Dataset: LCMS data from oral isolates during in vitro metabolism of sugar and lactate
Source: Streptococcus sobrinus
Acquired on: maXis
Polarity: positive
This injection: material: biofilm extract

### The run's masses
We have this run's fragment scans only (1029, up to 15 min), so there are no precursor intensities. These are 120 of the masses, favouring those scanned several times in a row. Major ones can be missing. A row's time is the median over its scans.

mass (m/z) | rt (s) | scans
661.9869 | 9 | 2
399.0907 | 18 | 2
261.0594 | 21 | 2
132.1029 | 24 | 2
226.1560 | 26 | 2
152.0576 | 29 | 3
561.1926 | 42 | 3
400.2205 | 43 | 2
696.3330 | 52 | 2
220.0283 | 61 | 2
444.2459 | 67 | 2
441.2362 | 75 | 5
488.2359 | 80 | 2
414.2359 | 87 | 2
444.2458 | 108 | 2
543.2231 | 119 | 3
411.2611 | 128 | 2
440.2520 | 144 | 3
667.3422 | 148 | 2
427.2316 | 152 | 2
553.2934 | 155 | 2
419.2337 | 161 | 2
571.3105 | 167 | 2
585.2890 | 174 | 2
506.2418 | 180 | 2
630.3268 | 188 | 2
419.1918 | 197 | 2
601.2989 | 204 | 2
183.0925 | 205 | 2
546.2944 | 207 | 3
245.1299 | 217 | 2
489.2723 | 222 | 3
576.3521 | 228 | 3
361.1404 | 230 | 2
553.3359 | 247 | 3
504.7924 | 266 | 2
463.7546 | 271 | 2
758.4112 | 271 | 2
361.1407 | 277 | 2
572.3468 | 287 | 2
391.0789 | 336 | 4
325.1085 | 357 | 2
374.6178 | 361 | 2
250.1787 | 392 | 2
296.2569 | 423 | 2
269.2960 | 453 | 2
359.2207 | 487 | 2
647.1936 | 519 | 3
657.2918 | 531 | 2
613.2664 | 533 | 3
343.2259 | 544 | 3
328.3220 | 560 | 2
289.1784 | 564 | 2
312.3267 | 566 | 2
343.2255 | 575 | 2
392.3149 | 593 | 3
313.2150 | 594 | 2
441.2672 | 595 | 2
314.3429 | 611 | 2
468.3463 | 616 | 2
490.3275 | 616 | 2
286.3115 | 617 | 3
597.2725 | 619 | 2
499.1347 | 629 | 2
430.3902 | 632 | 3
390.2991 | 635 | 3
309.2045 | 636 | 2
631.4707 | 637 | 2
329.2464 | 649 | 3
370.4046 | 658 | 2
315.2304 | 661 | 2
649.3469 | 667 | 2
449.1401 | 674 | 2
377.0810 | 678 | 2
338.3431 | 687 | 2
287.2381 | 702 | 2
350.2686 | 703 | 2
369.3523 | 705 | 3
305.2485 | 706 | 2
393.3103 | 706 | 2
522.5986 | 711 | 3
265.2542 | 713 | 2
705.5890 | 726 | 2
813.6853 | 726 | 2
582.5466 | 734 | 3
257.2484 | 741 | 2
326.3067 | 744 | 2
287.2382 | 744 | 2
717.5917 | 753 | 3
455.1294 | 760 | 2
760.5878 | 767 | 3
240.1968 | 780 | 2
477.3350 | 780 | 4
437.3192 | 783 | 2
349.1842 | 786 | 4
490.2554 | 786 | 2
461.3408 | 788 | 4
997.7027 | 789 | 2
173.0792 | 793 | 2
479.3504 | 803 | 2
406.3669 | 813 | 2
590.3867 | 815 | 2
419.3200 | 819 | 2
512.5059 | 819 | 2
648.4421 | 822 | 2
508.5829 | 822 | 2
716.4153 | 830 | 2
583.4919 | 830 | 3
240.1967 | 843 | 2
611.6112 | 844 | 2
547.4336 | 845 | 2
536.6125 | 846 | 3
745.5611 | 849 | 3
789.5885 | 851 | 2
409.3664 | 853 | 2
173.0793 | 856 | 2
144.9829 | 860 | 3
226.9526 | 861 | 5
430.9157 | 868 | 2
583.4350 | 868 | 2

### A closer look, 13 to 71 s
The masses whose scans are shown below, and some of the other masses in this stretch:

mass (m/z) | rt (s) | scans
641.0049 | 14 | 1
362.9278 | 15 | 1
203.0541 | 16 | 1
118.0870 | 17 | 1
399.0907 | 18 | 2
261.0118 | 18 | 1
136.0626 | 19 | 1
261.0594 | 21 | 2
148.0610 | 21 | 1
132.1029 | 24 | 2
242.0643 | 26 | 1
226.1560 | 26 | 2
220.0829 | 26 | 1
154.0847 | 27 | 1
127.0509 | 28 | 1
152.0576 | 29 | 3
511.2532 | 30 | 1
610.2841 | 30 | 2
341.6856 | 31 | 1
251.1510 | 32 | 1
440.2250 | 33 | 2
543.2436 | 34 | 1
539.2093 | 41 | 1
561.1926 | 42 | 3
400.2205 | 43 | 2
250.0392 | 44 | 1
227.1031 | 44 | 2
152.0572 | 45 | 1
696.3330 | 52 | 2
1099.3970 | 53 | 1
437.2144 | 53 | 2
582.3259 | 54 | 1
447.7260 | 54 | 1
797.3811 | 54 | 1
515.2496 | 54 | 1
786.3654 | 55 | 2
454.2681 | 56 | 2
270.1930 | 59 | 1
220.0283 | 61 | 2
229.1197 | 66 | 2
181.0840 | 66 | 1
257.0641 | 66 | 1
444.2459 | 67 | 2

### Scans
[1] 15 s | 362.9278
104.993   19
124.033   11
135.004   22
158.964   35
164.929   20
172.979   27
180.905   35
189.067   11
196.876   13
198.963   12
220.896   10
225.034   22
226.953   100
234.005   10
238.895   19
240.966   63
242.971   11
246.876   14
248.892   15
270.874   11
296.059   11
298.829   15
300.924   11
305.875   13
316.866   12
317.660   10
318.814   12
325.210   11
Reads as salt cluster ion. A better scan would help confirm this. Confidence 0.73.

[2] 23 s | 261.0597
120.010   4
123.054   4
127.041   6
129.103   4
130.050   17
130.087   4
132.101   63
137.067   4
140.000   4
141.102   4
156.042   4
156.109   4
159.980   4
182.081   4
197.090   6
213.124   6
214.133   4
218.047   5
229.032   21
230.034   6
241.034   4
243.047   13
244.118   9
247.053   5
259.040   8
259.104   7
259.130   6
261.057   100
Mass differences fit H2O to 243.047, CH4O to 229.032. No confident formula. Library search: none.

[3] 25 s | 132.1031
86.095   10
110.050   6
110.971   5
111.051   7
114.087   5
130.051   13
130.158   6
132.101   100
The ion is C6H14NO2+. A better scan would help confirm this.

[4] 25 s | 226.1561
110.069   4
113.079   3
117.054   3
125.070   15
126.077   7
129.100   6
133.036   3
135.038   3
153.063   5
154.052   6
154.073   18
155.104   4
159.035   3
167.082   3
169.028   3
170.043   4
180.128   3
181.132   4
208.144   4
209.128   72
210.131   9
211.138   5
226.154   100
Ion C11H20N3O2+, likely [M+H]+ of C11H19N3O2; structure open. Confidence 0.82.
Fragment ions:
125.070: C6H9N2O+
129.100: C6H13N2O+ loss of C5H7NO
167.082: C8H11N2O2+ loss of C3H9N
181.132: C10H17N2O+ loss of CH3NO
208.144: C11H18N3O+ loss of H2O
209.128: C11H17N2O2+ loss of NH3
226.154: C11H20N3O2+ (precursor)
Candidates for C11H19N3O2 [M+H]+, with the chance of each:
NCCCCC1NC(=O)C2CCCN2C1=O, p=39%
something else, p=61%

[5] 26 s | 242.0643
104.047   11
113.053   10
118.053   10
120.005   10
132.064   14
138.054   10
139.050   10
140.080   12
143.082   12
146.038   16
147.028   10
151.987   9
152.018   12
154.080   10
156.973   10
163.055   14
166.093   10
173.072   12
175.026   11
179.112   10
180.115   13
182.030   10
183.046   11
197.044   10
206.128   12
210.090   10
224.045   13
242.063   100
Tentative composition C8H13NNaO6+. Another ion of the same compound would help confirm this.

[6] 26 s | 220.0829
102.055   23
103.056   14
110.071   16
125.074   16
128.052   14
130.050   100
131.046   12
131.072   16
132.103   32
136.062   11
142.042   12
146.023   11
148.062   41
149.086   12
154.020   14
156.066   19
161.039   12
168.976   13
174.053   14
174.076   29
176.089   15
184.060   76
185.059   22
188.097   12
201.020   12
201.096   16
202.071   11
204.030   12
Tentative composition C8H14NO6+. Confidence 0.88.
Fragment ions:
102.055: C4H8NO2+
130.050: C5H8NO3+ loss of C3H6O3
131.072: C6H11O3+ loss of C2H3NO3
132.103: C6H14NO2+ loss of C2O4
156.066: C7H10NO3+ loss of CH2O2 + H2O
174.076: C7H12NO4+ loss of CH2O2
184.060: C8H10NO4+ loss of 2 H2O
202.071: C8H12NO5+ loss of H2O
Candidates for C8H13NO6 [M+H]+, with the chance of each:
N-lactoylglutamic acid, CC(O)C(=O)NC(CCC(=O)O)C(=O)O, p=7%
2-(3-hydroxypropanoylamino)pentanedioic acid, O=C(O)CCC(NC(=O)CCO)C(=O)O (in silico), p=4%
2-(ethoxycarbonylamino)pentanedioic acid, CCOC(=O)NC(CCC(=O)O)C(=O)O, p=3%
something else, p=86%

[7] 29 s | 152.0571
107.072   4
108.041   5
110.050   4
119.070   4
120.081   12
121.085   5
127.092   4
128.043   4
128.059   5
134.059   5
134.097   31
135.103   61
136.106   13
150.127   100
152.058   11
The ion is C5H6N5O+. Much of the strong signal is not assigned to this ion.

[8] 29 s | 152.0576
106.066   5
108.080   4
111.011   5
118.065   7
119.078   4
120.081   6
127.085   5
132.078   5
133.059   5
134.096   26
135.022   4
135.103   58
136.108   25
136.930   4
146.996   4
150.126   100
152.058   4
The ion is C5H6N5O+. Much of the strong signal is not assigned to this ion.

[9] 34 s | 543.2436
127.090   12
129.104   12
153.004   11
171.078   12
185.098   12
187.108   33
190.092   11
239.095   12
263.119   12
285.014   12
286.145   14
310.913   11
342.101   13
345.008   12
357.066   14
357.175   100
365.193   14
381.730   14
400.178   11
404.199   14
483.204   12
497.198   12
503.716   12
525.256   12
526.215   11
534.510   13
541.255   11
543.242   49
Mass differences fit NH3 to 526.215, C2H6O to 497.198. Formula candidates: C19H36FN6O11+, score 0.62. Top candidate: [M+H]+ of C19H35FN6O11. Under C19H36FN6O11+: assigned product ions: 526.215 C19H33FN5O11+, 497.198 C17H30FN6O10+, 190.092 C5H12N5O3+, 129.104 C6H13N2O+, 127.090 C8H12F+. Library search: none.

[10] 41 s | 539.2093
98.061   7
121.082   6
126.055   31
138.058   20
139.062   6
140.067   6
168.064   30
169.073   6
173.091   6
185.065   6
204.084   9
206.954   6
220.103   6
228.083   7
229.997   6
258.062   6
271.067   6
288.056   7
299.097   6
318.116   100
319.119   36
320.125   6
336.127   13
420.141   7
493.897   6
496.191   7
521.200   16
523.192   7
Mass differences fit C8H13NO5 to 336.127. Formula candidates: C21H35N2O14+, score 0.38. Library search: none.

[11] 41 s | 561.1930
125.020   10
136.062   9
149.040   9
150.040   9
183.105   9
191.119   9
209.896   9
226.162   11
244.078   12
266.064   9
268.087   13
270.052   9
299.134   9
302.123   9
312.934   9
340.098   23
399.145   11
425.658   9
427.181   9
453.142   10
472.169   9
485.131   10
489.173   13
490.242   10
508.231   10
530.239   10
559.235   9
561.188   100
Ion C21H34N2NaO14+, likely [M+Na]+ of C21H34N2O14; structure open. A better scan would help confirm this. Confidence 0.91.
Fragment ions:
150.040: C4H8NO5+
191.119: C11H15N2O+
453.142: C18H26N2NaO10+
472.169: C17H30NO14+ loss of C4H4NNa
485.131: C19H26NaO13+ loss of C2H8N2O
561.188: C21H34N2NaO14+ (precursor)
Candidates for C21H34N2O14 [M+Na]+, with the chance of each:
CC(=O)NC1C(O)OC(CO)C(OC2OC(COC(C)=O)C(O)C(OC(C)C(=O)O)C2NC(C)=O)C1O (in silico), p=12%
(NAG)(DAM)-None, CC(=O)NC1C(OC2C(COC(C)=O)OC(O)C(NC(C)=O)C2OC(C)C(=O)O)OC(CO)C(O)C1O, p=11%
(DAG)(NAM)-None, CC(=O)NC1C(OC2C(CO)OC(O)C(NC(C)=O)C2OC(C)C(=O)O)OC(COC(C)=O)C(O)C1O, p=4%
something else, p=73%

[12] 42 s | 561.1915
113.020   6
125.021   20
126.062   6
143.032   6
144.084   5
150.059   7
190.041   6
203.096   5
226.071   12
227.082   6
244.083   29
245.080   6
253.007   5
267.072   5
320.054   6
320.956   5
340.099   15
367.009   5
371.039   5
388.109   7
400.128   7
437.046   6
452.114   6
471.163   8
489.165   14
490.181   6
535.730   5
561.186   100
Ion C21H34N2NaO14+, likely [M+Na]+ of C21H34N2O14; structure open. A better scan would help confirm this. Confidence 0.91.
Fragment ions:
113.020: C3H6NaO3+
226.071: C10H12NO5+
244.083: C10H14NO6+
320.054: C9H15NNaO10+
371.039: C9H16NaO14+
561.186: C21H34N2NaO14+ (precursor)
Candidates for C21H34N2O14 [M+Na]+, with the chance of each:
CC(=O)NC1C(O)OC(CO)C(OC2OC(COC(C)=O)C(O)C(OC(C)C(=O)O)C2NC(C)=O)C1O (in silico), p=12%
(NAG)(DAM)-None, CC(=O)NC1C(OC2C(COC(C)=O)OC(O)C(NC(C)=O)C2OC(C)C(=O)O)OC(CO)C(O)C1O, p=11%
(DAG)(NAM)-None, CC(=O)NC1C(OC2C(CO)OC(O)C(NC(C)=O)C2OC(C)C(=O)O)OC(COC(C)=O)C(O)C1O, p=4%
something else, p=73%

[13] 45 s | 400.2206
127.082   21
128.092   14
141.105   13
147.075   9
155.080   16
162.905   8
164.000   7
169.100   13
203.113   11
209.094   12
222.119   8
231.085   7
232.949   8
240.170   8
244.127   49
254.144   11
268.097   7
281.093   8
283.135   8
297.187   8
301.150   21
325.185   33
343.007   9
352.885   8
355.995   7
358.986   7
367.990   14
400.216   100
Ion C17H30N5O6+, likely [M+H]+ of C17H29N5O6; structure open. A better scan would help confirm this. Confidence 0.88.
Fragment ions:
147.075: C5H11N2O3+
169.100: C13H13+
203.113: C7H15N4O3+
222.119: C6H16N5O4+
231.085: C10H15O6+
240.170: C12H22N3O2+
254.144: C7H20N5O5+
301.150: C12H21N4O5+ loss of C5H9NO
325.185: C15H25N4O4+ loss of C2H5NO2
400.216: C17H30N5O6+ (precursor)
Candidates for C17H29N5O6 [M+H]+, with the chance of each:
CC(NC(=O)C1CCCN1C(=O)CNC(=O)C(N)C(C)C)C(=O)NCC(=O)O (in silico), p=18%
something else, p=82%

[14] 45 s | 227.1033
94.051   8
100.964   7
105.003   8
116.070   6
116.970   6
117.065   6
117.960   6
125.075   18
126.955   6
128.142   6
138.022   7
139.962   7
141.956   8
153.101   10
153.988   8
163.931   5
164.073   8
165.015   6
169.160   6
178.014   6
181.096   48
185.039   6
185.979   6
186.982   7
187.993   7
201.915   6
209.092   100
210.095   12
Tentative composition C10H15N2O4+. Confidence 0.81.
Fragment ions:
94.051: C2H8NO3+
116.070: C5H10NO2+
117.065: C4H9N2O2+
153.101: C8H13N2O+ loss of C2H2O3
181.096: C9H13N2O2+ loss of CH2O2
209.092: C10H13N2O3+ loss of H2O

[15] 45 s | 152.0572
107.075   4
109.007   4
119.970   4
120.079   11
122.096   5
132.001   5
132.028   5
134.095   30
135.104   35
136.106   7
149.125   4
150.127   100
The ion is C5H6N5O+. Much of the strong signal is not assigned to this ion.

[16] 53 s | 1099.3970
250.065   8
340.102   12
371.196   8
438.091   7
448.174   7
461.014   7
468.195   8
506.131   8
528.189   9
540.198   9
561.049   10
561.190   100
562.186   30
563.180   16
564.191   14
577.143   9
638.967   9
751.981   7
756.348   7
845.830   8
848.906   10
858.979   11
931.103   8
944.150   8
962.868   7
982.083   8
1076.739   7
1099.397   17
The ion is C42H68N4NaO28+. Another ion of the same compound would help confirm this. Much of the strong signal is not assigned to this ion.

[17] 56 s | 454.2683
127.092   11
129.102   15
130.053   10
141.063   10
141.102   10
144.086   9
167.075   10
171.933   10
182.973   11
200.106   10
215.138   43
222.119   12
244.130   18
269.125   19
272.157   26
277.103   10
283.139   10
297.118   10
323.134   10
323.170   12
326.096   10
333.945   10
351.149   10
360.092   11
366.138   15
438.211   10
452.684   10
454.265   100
Ion C21H36N5O6+, likely [M+H]+ of C21H35N5O6; structure open. A better scan would help confirm this. Confidence 0.88.
Fragment ions:
129.102: C6H13N2O+
141.102: C7H13N2O+
200.106: C13H14NO+
215.138: C10H19N2O3+
222.119: C6H16N5O4+
269.125: C11H17N4O4+
277.103: C15H17O5+
283.139: C12H19N4O4+
297.118: C12H17N4O5+
323.134: C14H19N4O5+
323.170: C15H23N4O4+
454.265: C21H36N5O6+ (precursor)
Candidates for C21H35N5O6 [M+H]+, with the chance of each:
CC(C)C(NC(=O)C1CCCN1C(=O)C(CCCCN)NC(=O)C1CCC(=O)N1)C(=O)O (in silico), p=18%
something else, p=82%

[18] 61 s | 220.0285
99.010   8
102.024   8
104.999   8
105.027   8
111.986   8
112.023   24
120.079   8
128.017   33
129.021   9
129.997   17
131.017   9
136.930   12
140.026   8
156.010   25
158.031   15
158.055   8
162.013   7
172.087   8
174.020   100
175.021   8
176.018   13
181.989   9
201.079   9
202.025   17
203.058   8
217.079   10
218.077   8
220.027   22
Tentative composition C7H10NO5S+. Confidence 0.81.
Fragment ions:
104.999: C3H5O2S+
111.986: C4H2NOS+
128.017: C5H6NOS+ loss of C2H4O4
129.997: C4H4NO2S+ loss of C3H6O3
131.017: C5H7O2S+ loss of C2H3NO3
156.010: C6H6NO2S+ loss of CH2O2 + H2O
174.020: C6H8NO3S+ loss of CH2O2
220.027: C7H10NO5S+ (precursor)

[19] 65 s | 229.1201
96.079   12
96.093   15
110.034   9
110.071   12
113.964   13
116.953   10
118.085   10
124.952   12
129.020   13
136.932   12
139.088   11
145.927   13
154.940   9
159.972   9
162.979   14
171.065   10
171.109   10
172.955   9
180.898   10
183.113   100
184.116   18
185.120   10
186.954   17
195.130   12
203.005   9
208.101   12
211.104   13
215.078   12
Tentative composition C10H17N2O4+. A better scan would help confirm this. Confidence 0.75.
Fragment ions:
96.079: C6H10N+
118.085: C5H12NO2+
139.088: C7H11N2O+ loss of C3H6O3
171.065: C8H11O4+ loss of C2H6N2
183.113: C9H15N2O2+ loss of CH2O2

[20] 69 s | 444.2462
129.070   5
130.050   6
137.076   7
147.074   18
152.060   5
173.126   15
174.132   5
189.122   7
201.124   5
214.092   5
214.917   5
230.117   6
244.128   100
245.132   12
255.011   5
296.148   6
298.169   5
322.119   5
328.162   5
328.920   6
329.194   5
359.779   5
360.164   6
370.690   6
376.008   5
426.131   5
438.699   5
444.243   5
Ion C19H34N5O7+, likely [M+H]+ of C19H33N5O7; structure open. A better scan would help confirm this. Confidence 0.82.
Fragment ions:
129.070: C10H9+
130.050: C5H8NO3+
201.124: C9H17N2O3+
230.117: C14H16NO2+
244.128: C10H18N3O4+
360.164: C17H22N5O4+
444.243: C19H34N5O7+ (precursor)
Candidates for C19H33N5O7 [M+H]+, with the chance of each:
CCC(C)C(NC(=O)C(N)CO)C(=O)N1CCCC1C(=O)NC(CCC(N)=O)C(=O)O (in silico), p=10%
CC(C)CC(NC(=O)C(N)CO)C(=O)N1CCCC1C(=O)NC(CCC(N)=O)C(=O)O (in silico), p=5%
something else, p=85%

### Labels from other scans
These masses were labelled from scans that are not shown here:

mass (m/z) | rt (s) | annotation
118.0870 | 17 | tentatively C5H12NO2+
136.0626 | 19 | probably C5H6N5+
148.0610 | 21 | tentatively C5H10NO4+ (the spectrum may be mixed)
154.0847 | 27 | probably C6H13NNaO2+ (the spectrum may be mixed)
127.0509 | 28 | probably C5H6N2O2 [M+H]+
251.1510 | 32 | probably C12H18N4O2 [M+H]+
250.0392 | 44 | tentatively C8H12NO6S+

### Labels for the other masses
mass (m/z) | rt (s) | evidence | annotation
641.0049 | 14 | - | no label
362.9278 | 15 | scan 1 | probably a salt cluster ion
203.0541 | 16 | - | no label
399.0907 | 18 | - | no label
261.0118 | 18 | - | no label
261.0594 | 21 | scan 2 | no label
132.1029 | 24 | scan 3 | probably C6H14NO2+
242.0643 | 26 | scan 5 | tentatively C8H13NNaO6+
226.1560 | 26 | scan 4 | probably C11H19N3O2 [M+H]+
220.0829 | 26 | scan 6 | tentatively C8H14NO6+
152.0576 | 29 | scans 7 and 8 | probably C5H6N5O+ (the spectrum may be mixed)
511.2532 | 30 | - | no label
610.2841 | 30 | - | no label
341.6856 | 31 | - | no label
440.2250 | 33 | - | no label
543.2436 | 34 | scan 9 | no label
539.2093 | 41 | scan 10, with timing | probably [M+H]+ of the molecule that gives 561.1926 (C21H34N2O14)
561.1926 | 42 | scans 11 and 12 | probably C21H34N2O14 [M+Na]+
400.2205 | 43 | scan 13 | probably C17H29N5O6 [M+H]+
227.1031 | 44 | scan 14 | tentatively C10H15N2O4+
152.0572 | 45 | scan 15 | probably C5H6N5O+ (the spectrum may be mixed)
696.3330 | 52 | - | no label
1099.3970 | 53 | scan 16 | probably C42H68N4NaO28+ (the spectrum may be mixed)
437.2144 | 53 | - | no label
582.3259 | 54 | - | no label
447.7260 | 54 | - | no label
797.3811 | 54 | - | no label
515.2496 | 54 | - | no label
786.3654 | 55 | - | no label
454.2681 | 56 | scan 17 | probably C21H35N5O6 [M+H]+
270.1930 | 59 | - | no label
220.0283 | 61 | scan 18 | tentatively C7H10NO5S+
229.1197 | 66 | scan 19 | tentatively C10H17N2O4+
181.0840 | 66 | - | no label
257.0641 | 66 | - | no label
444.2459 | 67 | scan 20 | probably C19H33N5O7 [M+H]+

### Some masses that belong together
- At 42 s, 2 masses probably come from one molecule, C21H34N2O14: 561.1926 [M+Na]+ and 539.2093 [M+H]+.